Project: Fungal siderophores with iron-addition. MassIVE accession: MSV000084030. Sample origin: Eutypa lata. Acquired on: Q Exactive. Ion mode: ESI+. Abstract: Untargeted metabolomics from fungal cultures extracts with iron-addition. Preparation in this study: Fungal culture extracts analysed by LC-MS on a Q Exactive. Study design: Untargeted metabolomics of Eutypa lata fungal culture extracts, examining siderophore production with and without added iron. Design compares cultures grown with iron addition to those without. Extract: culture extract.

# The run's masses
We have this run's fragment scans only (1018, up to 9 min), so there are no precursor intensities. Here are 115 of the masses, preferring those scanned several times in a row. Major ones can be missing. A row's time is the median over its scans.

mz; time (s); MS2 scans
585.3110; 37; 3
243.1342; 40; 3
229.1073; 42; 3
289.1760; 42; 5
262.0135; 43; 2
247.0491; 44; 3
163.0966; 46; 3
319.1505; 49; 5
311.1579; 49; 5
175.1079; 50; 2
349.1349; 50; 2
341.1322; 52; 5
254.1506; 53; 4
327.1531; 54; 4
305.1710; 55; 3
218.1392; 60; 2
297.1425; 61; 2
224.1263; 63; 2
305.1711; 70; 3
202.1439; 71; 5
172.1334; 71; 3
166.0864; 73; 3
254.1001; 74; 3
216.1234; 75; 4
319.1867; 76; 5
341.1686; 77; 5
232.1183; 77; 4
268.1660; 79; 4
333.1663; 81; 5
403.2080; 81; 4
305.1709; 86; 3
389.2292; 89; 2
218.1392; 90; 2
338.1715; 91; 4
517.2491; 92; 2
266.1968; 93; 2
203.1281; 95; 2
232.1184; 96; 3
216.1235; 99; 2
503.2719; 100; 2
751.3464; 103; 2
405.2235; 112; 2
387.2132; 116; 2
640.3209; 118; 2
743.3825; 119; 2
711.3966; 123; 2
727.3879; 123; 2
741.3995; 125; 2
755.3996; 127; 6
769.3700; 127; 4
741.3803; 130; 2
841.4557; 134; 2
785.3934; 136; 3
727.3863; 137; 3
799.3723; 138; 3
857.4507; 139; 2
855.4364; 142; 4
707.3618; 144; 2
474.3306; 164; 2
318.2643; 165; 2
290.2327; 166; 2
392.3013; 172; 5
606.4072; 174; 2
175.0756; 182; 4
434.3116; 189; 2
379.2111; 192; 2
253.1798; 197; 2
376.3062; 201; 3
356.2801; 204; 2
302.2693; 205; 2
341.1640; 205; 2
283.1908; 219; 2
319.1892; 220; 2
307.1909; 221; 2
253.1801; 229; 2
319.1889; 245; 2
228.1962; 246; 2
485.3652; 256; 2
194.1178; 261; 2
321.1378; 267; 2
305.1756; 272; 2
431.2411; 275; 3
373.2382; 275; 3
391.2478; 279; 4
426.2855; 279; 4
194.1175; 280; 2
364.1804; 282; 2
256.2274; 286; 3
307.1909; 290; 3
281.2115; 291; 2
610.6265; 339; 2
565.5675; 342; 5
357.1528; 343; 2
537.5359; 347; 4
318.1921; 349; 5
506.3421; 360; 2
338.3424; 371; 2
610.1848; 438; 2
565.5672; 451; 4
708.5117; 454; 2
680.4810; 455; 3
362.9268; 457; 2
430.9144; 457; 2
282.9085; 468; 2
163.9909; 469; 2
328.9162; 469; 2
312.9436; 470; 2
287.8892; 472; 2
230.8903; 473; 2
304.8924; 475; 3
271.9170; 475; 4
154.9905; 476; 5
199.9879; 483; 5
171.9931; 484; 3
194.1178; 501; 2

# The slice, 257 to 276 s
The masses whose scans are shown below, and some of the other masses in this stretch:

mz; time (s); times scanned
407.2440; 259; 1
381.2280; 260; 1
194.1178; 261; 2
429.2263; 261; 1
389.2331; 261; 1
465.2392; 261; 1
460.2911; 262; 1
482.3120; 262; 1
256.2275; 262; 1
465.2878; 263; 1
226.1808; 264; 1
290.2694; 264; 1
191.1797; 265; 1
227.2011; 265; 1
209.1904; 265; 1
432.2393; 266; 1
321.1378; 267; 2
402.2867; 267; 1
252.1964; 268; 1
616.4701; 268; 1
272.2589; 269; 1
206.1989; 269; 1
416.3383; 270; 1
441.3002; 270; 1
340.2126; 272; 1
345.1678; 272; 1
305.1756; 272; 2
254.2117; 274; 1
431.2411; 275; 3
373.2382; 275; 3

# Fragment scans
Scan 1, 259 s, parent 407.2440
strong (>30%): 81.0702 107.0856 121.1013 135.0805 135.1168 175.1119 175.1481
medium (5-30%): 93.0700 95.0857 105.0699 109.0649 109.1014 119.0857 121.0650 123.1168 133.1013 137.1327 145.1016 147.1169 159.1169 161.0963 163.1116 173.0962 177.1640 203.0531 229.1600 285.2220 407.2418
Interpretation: Ion formula probably C23H35O6+.
Peak formulas, by exact mass: 81.0702: C6H9+; 93.0700: C7H9+; 95.0857: C7H11+; 105.0699: C8H9+; 107.0856: C8H11+; 109.0649: C7H9O+; 109.1014: C8H13+; 119.0857: C9H11+; 121.0650: C8H9O+; 121.1013: C9H13+; 123.1168: C9H15+; 133.1013: C10H13+; 135.0805: C9H11O+; 135.1168: C10H15+; 137.1327: C10H17+; 145.1016: C11H13+; 147.1169: C11H15+; 159.1169: C12H15+; 161.0963: C11H13O+; 163.1116: C11H15O+; 173.0962: C12H13O+; 175.1119: C12H15O+; 175.1481: C13H19+; 177.1640: C13H21+; 285.2220: C20H29O+; 407.2418: precursor

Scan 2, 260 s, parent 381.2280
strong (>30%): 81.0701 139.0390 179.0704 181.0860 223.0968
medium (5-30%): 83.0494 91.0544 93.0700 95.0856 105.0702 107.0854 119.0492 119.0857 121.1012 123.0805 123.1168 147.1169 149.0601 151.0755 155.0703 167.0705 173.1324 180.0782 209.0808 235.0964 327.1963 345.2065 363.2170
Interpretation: The ion is C21H33O6+.
Peak formulas, by exact mass: 81.0701: C6H9+; 83.0494: C5H7O+; 91.0544: C7H7+; 93.0700: C7H9+; 95.0856: C7H11+; 105.0702: C8H9+; 107.0854: C8H11+; 119.0492: C8H7O+; 119.0857: C9H11+; 121.1012: C9H13+; 123.0805: C8H11O+; 123.1168: C9H15+; 139.0390: C7H7O3+; 147.1169: C11H15+; 149.0601: C9H9O2+; 151.0755: C9H11O2+; 155.0703: C8H11O3+; 167.0705: C9H11O3+; 173.1324: C13H17+; 179.0704: C10H11O3+; 181.0860: C10H13O3+; 209.0808: C11H13O4+; 223.0968: C12H15O4+; 235.0964: C13H15O4+; 327.1963: C21H27O3+ (3 H2O lost); 345.2065: C21H29O4+ (2 H2O lost); 363.2170: C21H31O5+ (H2O lost)

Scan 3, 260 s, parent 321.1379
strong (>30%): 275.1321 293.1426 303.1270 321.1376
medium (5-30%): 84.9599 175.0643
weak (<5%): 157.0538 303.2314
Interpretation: Mass differences fit H2O to 303.1270, CO to 293.1426, CH2O2 to 275.1321.

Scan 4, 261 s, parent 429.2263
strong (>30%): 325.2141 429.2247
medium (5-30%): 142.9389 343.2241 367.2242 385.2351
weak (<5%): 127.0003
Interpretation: Candidate ion formulas, none certain: C18H38O9P+, score 0.25. Mass differences fit CO2 to 385.2351.

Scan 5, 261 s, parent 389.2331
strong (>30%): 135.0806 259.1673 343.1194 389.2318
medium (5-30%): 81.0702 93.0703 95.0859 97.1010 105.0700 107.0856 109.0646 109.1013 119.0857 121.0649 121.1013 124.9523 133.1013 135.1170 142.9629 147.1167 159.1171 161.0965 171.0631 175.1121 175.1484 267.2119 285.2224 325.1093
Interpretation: Fragments with one fitting formula: 159.1171 C12H15+, 147.1167 C11H15+, 135.1170 C10H15+, 135.0806 C9H11O+, 133.1013 C10H13+, 121.1013 C9H13+, 121.0649 C8H9O+, 119.0857 C9H11+, 109.1013 C8H13+, 109.0646 C7H9O+, 107.0856 C8H11+, 105.0700 C8H9+, 97.1010 C7H13+, 95.0859 C7H11+, 93.0703 C7H9+, 81.0702 C6H9+.

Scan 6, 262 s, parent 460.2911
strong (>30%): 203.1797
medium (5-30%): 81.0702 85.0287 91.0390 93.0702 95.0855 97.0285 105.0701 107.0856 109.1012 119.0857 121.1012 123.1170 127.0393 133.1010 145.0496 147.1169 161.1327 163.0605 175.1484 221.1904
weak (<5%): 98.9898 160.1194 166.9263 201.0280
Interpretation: Likely formula C23H38O8 ([M+NH4]+, ion C23H42NO8+).
Peak formulas, by exact mass: 81.0702: C6H9+; 85.0287: C4H5O2+; 91.0390: C3H7O3+; 93.0702: C7H9+; 95.0855: C7H11+; 97.0285: C5H5O2+; 105.0701: C8H9+; 107.0856: C8H11+; 109.1012: C8H13+; 119.0857: C9H11+; 121.1012: C9H13+; 123.1170: C9H15+; 127.0393: C6H7O3+; 133.1010: C10H13+; 145.0496: C6H9O4+; 147.1169: C11H15+; 161.1327: C12H17+; 163.0605: C6H11O5+; 175.1484: C13H19+; 203.1797: C15H23+; 221.1904: C15H25O+

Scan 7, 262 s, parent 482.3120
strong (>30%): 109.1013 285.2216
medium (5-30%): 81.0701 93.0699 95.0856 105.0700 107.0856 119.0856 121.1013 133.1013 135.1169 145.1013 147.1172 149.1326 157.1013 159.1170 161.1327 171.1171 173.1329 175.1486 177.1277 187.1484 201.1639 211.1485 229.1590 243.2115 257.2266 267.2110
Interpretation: Likely formula C26H40O7 ([M+NH4]+, ion C26H44NO7+).
Peak formulas, by exact mass: 81.0701: C6H9+; 93.0699: C7H9+; 95.0856: C7H11+; 105.0700: C8H9+; 107.0856: C8H11+; 109.1013: C8H13+; 119.0856: C9H11+; 121.1013: C9H13+; 133.1013: C10H13+; 135.1169: C10H15+; 145.1013: C11H13+; 147.1172: C11H15+; 149.1326: C11H17+; 157.1013: C12H13+; 159.1170: C12H15+; 161.1327: C12H17+; 171.1171: C13H15+; 173.1329: C13H17+; 175.1486: C13H19+; 177.1277: C12H17O+; 187.1484: C14H19+; 201.1639: C15H21+; 211.1485: C16H19+; 229.1590: C16H21O+; 243.2115: C18H27+; 257.2266: C19H29+; 285.2216: C20H29O+

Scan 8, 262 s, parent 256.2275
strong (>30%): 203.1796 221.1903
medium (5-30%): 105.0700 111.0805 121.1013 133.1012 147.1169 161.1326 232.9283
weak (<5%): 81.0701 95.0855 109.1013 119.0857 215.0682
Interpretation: Likely formula C15H26O2 ([M+NH4]+, ion C15H30NO2+).
Peak formulas, by exact mass: 105.0700: C8H9+; 111.0805: C7H11O+; 119.0857: C9H11+; 121.1013: C9H13+; 133.1012: C10H13+; 161.1326: C12H17+; 203.1796: C15H23+ (2 H2O + NH3 lost); 221.1903: C15H25O+ (H2O + NH3 lost)

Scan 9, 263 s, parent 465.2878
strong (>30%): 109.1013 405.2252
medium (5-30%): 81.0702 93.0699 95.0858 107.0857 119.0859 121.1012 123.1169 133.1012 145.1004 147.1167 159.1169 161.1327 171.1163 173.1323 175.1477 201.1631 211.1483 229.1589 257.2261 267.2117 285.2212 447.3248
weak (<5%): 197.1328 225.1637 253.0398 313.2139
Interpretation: Fragments with one fitting formula: 173.1323 C13H17+, 161.1327 C12H17+, 159.1169 C12H15+, 147.1167 C11H15+, 133.1012 C10H13+, 123.1169 C9H15+, 121.1012 C9H13+, 119.0859 C9H11+, 109.1013 C8H13+, 107.0857 C8H11+, 95.0858 C7H11+, 93.0699 C7H9+, 81.0702 C6H9+.

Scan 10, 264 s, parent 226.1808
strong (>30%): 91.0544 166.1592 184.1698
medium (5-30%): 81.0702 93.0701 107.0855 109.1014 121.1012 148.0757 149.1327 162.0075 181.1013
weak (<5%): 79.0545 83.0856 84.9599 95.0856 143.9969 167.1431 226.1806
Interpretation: Ion formula probably C13H24NO2+. The call may need more than this one scan.
Peak formulas, by exact mass: 79.0545: C6H7+; 81.0702: C6H9+; 91.0544: C7H7+; 93.0701: C7H9+; 107.0855: C8H11+; 109.1014: C8H13+; 121.1012: C9H13+; 149.1327: C11H17+ (C2H7NO2 lost); 166.1592: C11H20N+ (C2H4O2 lost); 167.1431: C11H19O+ (C2H5NO lost); 184.1698: C11H22NO+ (C2H2O lost); 226.1806: precursor

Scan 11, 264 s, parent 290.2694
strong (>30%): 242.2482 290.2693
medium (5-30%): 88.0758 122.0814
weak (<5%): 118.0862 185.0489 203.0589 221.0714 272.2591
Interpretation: Likely formula C16H35NO3 ([M+H]+, ion C16H36NO3+). Likely class: Organonitrogen compounds.
Chance of each structure for C16H35NO3 [M+H]+: N,N-bis(2-hydroxyethyl)dodecan-1-amine oxide, CCCCCCCCCCCC[N+]([O-])(CCO)CCO 0.46; none of these 0.54
Peak formulas, by exact mass: 88.0758: C4H10NO+; 118.0862: C5H12NO2+; 122.0814: C4H12NO3+; 242.2482: C15H32NO+ (CH4O2 lost); 272.2591: C16H34NO2+ (H2O lost); 290.2693: precursor

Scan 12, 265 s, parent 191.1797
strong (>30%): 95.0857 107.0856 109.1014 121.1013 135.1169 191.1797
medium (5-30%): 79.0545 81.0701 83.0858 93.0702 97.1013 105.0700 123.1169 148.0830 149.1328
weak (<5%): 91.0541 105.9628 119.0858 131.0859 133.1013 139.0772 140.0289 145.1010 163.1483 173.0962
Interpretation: The ion is C14H23+.
Peak formulas, by exact mass: 79.0545: C6H7+; 81.0701: C6H9+; 83.0858: C6H11+; 91.0541: C7H7+; 93.0702: C7H9+ (C7H14 lost); 95.0857: C7H11+ (C7H12 lost); 97.1013: C7H13+ (C7H10 lost); 105.0700: C8H9+ (C6H14 lost); 107.0856: C8H11+ (C6H12 lost); 109.1014: C8H13+ (C6H10 lost); 119.0858: C9H11+ (C5H12 lost); 121.1013: C9H13+ (C5H10 lost); 123.1169: C9H15+ (C5H8 lost); 135.1169: C10H15+ (C4H8 lost); 149.1328: C11H17+ (C3H6 lost); 191.1797: precursor

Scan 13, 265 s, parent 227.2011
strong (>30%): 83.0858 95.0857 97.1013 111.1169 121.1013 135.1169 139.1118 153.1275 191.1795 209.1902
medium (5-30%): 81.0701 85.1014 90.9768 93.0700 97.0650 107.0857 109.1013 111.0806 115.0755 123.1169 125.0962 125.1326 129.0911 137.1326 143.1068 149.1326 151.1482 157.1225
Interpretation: Likely formula C14H26O2 ([M+H]+, ion C14H27O2+).
Chance of each structure: delta-Tetradecalactone, CCCCCCCCCC1CCCC(=O)O1 as [M+H]+ 0.25; gamma-Tetradecalactone, CCCCCCCCCCC1CCC(=O)O1 as [M+H]+ 0.07; hydroxytetradecanoate, CCCCCCCCCCCC(O)CC(=O)O as [M+H-H2O]+ 0.06; none of these 0.62
Peak formulas, by exact mass: 81.0701: C6H9+; 83.0858: C6H11+; 85.1014: C6H13+; 93.0700: C7H9+; 95.0857: C7H11+; 97.0650: C6H9O+; 97.1013: C7H13+; 107.0857: C8H11+; 109.1013: C8H13+; 111.0806: C7H11O+; 111.1169: C8H15+; 115.0755: C6H11O2+; 121.1013: C9H13+; 123.1169: C9H15+; 125.0962: C8H13O+; 125.1326: C9H17+; 129.0911: C7H13O2+ (C7H14 lost); 137.1326: C10H17+ (C4H10O2 lost); 139.1118: C9H15O+ (C5H12O lost); 143.1068: C8H15O2+ (C6H12 lost); 149.1326: C11H17+; 151.1482: C11H19+ (C3H8O2 lost); 153.1275: C10H17O+ (C4H10O lost); 157.1225: C9H17O2+ (C5H10 lost); 191.1795: C14H23+ (2 H2O lost); 209.1902: C14H25O+ (H2O lost)

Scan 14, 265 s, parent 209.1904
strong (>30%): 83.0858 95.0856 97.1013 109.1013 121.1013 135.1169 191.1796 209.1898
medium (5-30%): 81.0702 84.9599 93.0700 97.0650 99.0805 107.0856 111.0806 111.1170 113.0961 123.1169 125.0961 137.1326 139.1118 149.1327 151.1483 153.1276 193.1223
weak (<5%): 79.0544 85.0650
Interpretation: Comes out with scan 13, and together they fit one molecule, C14H26O2, as [M+H]+ there and [M+H-H2O]+ here. So this ion is probably C14H25O+.
Peak formulas, by exact mass: 81.0702: C6H9+; 83.0858: C6H11+; 85.0650: C5H9O+; 93.0700: C7H9+; 95.0856: C7H11+; 97.0650: C6H9O+; 97.1013: C7H13+; 99.0805: C6H11O+; 107.0856: C8H11+; 109.1013: C8H13+; 111.0806: C7H11O+ (C7H14 lost); 111.1170: C8H15+ (C6H10O lost); 113.0961: C7H13O+ (C7H12 lost); 121.1013: C9H13+ (C5H12O lost); 123.1169: C9H15+ (C5H10O lost); 125.0961: C8H13O+ (C6H12 lost); 135.1169: C10H15+ (C4H10O lost); 137.1326: C10H17+ (C4H8O lost); 139.1118: C9H15O+ (C5H10 lost); 149.1327: C11H17+ (C3H8O lost); 151.1483: C11H19+ (C3H6O lost); 153.1276: C10H17O+ (C4H8 lost); 191.1796: C14H23+ (H2O lost); 209.1898: precursor

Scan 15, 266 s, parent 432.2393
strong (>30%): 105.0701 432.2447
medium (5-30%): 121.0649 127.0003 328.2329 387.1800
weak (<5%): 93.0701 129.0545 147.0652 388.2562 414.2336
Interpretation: Ion formula probably C24H34NO6+.
Peak formulas, by exact mass: 105.0701: C8H9+; 121.0649: C8H9O+; 129.0545: C6H9O3+; 147.0652: C6H11O4+; 387.1800: C22H27O6+ (C2H7N lost)

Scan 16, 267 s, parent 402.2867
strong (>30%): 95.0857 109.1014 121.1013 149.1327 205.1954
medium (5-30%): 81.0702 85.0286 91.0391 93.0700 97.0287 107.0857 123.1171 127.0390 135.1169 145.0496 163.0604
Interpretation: Likely formula C21H36O6 ([M+NH4]+, ion C21H40NO6+). Likely class: Prenol lipids.
Peak formulas, by exact mass: 81.0702: C6H9+; 85.0286: C4H5O2+; 91.0391: C3H7O3+; 93.0700: C7H9+; 95.0857: C7H11+; 97.0287: C5H5O2+; 107.0857: C8H11+; 109.1014: C8H13+; 121.1013: C9H13+; 123.1171: C9H15+; 127.0390: C6H7O3+; 135.1169: C10H15+; 145.0496: C6H9O4+; 149.1327: C11H17+; 163.0604: C6H11O5+; 205.1954: C15H25+

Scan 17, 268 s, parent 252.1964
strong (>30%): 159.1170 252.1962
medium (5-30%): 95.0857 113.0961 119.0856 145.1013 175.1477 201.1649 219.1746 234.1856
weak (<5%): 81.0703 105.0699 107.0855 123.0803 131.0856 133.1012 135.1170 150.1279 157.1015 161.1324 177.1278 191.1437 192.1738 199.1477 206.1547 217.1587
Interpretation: The ion is C15H26NO2+.
Peak formulas, by exact mass: 95.0857: C7H11+; 105.0699: C8H9+; 107.0855: C8H11+; 113.0961: C7H13O+; 119.0856: C9H11+; 133.1012: C10H13+; 150.1279: C10H16N+; 157.1015: C12H13+; 159.1170: C12H15+; 161.1324: C12H17+ (C3H9NO2 lost); 175.1477: C13H19+ (C2H7NO2 lost); 177.1278: C12H17O+ (C3H9NO lost); 191.1437: C13H19O+ (C2H7NO lost); 206.1547: C13H20NO+ (C2H6O lost); 217.1587: C15H21O+ (H2O + NH3 lost); 234.1856: C15H24NO+ (H2O lost); 252.1962: precursor

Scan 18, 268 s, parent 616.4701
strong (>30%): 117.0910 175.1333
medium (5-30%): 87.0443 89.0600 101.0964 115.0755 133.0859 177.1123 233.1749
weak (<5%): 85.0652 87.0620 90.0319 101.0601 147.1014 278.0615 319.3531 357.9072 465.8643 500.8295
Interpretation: Fragments with one fitting formula: 133.0859 C6H13O3+, 117.0910 C6H13O2+, 115.0755 C6H11O2+, 101.0964 C6H13O+, 89.0600 C4H9O2+, 87.0443 C4H7O2+. Often a marker: 133.0859 (polyethylene glycol unit), 89.0600 (polyethylene glycol unit); isomers are possible.

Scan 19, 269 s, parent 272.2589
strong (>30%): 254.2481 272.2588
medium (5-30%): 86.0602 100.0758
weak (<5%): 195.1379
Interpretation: Likely formula C16H33NO2 ([M+H]+, ion C16H34NO2+).
Chance of each structure for C16H33NO2 [M+H]+: CCCCCCCCCCCCN1CCOC(O)C1 (in silico) 0.11; none of these 0.89
Peak formulas, by exact mass: 86.0602: C4H8NO+; 100.0758: C5H10NO+; 254.2481: C16H32NO+ (H2O lost); 272.2588: precursor

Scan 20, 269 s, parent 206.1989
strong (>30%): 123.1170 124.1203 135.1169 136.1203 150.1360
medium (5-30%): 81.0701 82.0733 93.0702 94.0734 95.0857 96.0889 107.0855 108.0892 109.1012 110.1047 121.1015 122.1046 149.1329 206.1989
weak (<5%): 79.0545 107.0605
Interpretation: Mass differences fit C4H8 to 150.1360.

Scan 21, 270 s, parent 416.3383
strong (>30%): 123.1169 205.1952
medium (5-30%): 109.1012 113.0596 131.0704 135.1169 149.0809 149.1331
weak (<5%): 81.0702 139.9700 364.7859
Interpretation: Ion formula probably C23H46NO5+.
Peak formulas, by exact mass: 81.0702: C6H9+; 109.1012: C8H13+; 113.0596: C6H9O2+; 123.1169: C9H15+; 131.0704: C6H11O3+; 135.1169: C10H15+; 149.0809: C6H13O4+; 149.1331: C11H17+; 205.1952: C15H25+

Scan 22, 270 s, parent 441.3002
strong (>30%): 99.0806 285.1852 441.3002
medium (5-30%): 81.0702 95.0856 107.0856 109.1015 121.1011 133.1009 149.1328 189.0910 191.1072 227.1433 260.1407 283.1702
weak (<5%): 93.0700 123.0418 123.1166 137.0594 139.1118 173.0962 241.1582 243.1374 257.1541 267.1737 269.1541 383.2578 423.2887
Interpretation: The ion is C28H41O4+.
Peak formulas, by exact mass: 81.0702: C6H9+; 95.0856: C7H11+; 99.0806: C6H11O+; 107.0856: C8H11+; 109.1015: C8H13+; 121.1011: C9H13+; 123.1166: C9H15+; 133.1009: C10H13+; 137.0594: C8H9O2+; 139.1118: C9H15O+; 149.1328: C11H17+; 173.0962: C12H13O+; 189.0910: C12H13O2+; 191.1072: C12H15O2+; 227.1433: C16H19O+; 257.1541: C17H21O2+; 260.1407: C16H20O3+•; 267.1737: C19H23O+; 269.1541: C18H21O2+; 283.1702: C19H23O2+; 285.1852: C19H25O2+; 383.2578: C25H35O3+ (C3H6O lost); 423.2887: C28H39O3+ (H2O lost); 441.3002: precursor

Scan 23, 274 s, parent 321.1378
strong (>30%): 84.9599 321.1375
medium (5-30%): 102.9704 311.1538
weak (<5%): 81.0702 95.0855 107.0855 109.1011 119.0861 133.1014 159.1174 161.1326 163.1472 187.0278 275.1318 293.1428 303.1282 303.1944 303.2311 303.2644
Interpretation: Fragments with one fitting formula: 109.1011 C8H13+, 107.0855 C8H11+, 81.0702 C6H9+.

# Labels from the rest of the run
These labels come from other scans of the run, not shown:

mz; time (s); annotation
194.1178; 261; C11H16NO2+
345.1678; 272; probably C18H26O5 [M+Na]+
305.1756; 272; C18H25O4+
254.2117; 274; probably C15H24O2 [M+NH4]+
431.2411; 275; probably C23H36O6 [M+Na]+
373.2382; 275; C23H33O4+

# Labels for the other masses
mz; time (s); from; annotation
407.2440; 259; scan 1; tentatively C23H35O6+
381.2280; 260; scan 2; C21H33O6+
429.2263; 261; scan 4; unlabelled
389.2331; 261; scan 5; unlabelled
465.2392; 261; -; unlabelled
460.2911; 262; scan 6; probably C23H38O8 [M+NH4]+
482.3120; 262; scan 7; probably C26H40O7 [M+NH4]+
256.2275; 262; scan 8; probably C15H26O2 [M+NH4]+
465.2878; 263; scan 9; unlabelled
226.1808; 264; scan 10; tentatively C13H24NO2+
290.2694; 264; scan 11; probably C16H35NO3 [M+H]+
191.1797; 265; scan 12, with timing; probably [M+H-2H2O]+ of the molecule that gives 227.2011 (C14H26O2)
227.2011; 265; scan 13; probably C14H26O2 [M+H]+
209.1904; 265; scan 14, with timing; probably [M+H-H2O]+ of the molecule that gives 227.2011 (C14H26O2)
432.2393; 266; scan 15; tentatively C24H34NO6+
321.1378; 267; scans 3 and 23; unlabelled
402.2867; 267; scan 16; probably C21H36O6 [M+NH4]+
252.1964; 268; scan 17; C15H26NO2+
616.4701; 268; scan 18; unlabelled
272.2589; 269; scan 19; probably C16H33NO2 [M+H]+
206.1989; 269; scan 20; unlabelled
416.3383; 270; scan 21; tentatively C23H46NO5+
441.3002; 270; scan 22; C28H41O4+
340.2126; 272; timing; probably [M+NH4]+ of the molecule that gives 345.1678 (C18H26O5)

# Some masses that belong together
- At 265 s, 3 masses probably come from one molecule, C14H26O2: 227.2011 [M+H]+, 209.1904 [M+H-H2O]+ and 191.1797 [M+H-2H2O]+.
- At 272 s, 2 masses probably come from one molecule, C18H26O5: 345.1678 [M+Na]+ and 340.2126 [M+NH4]+.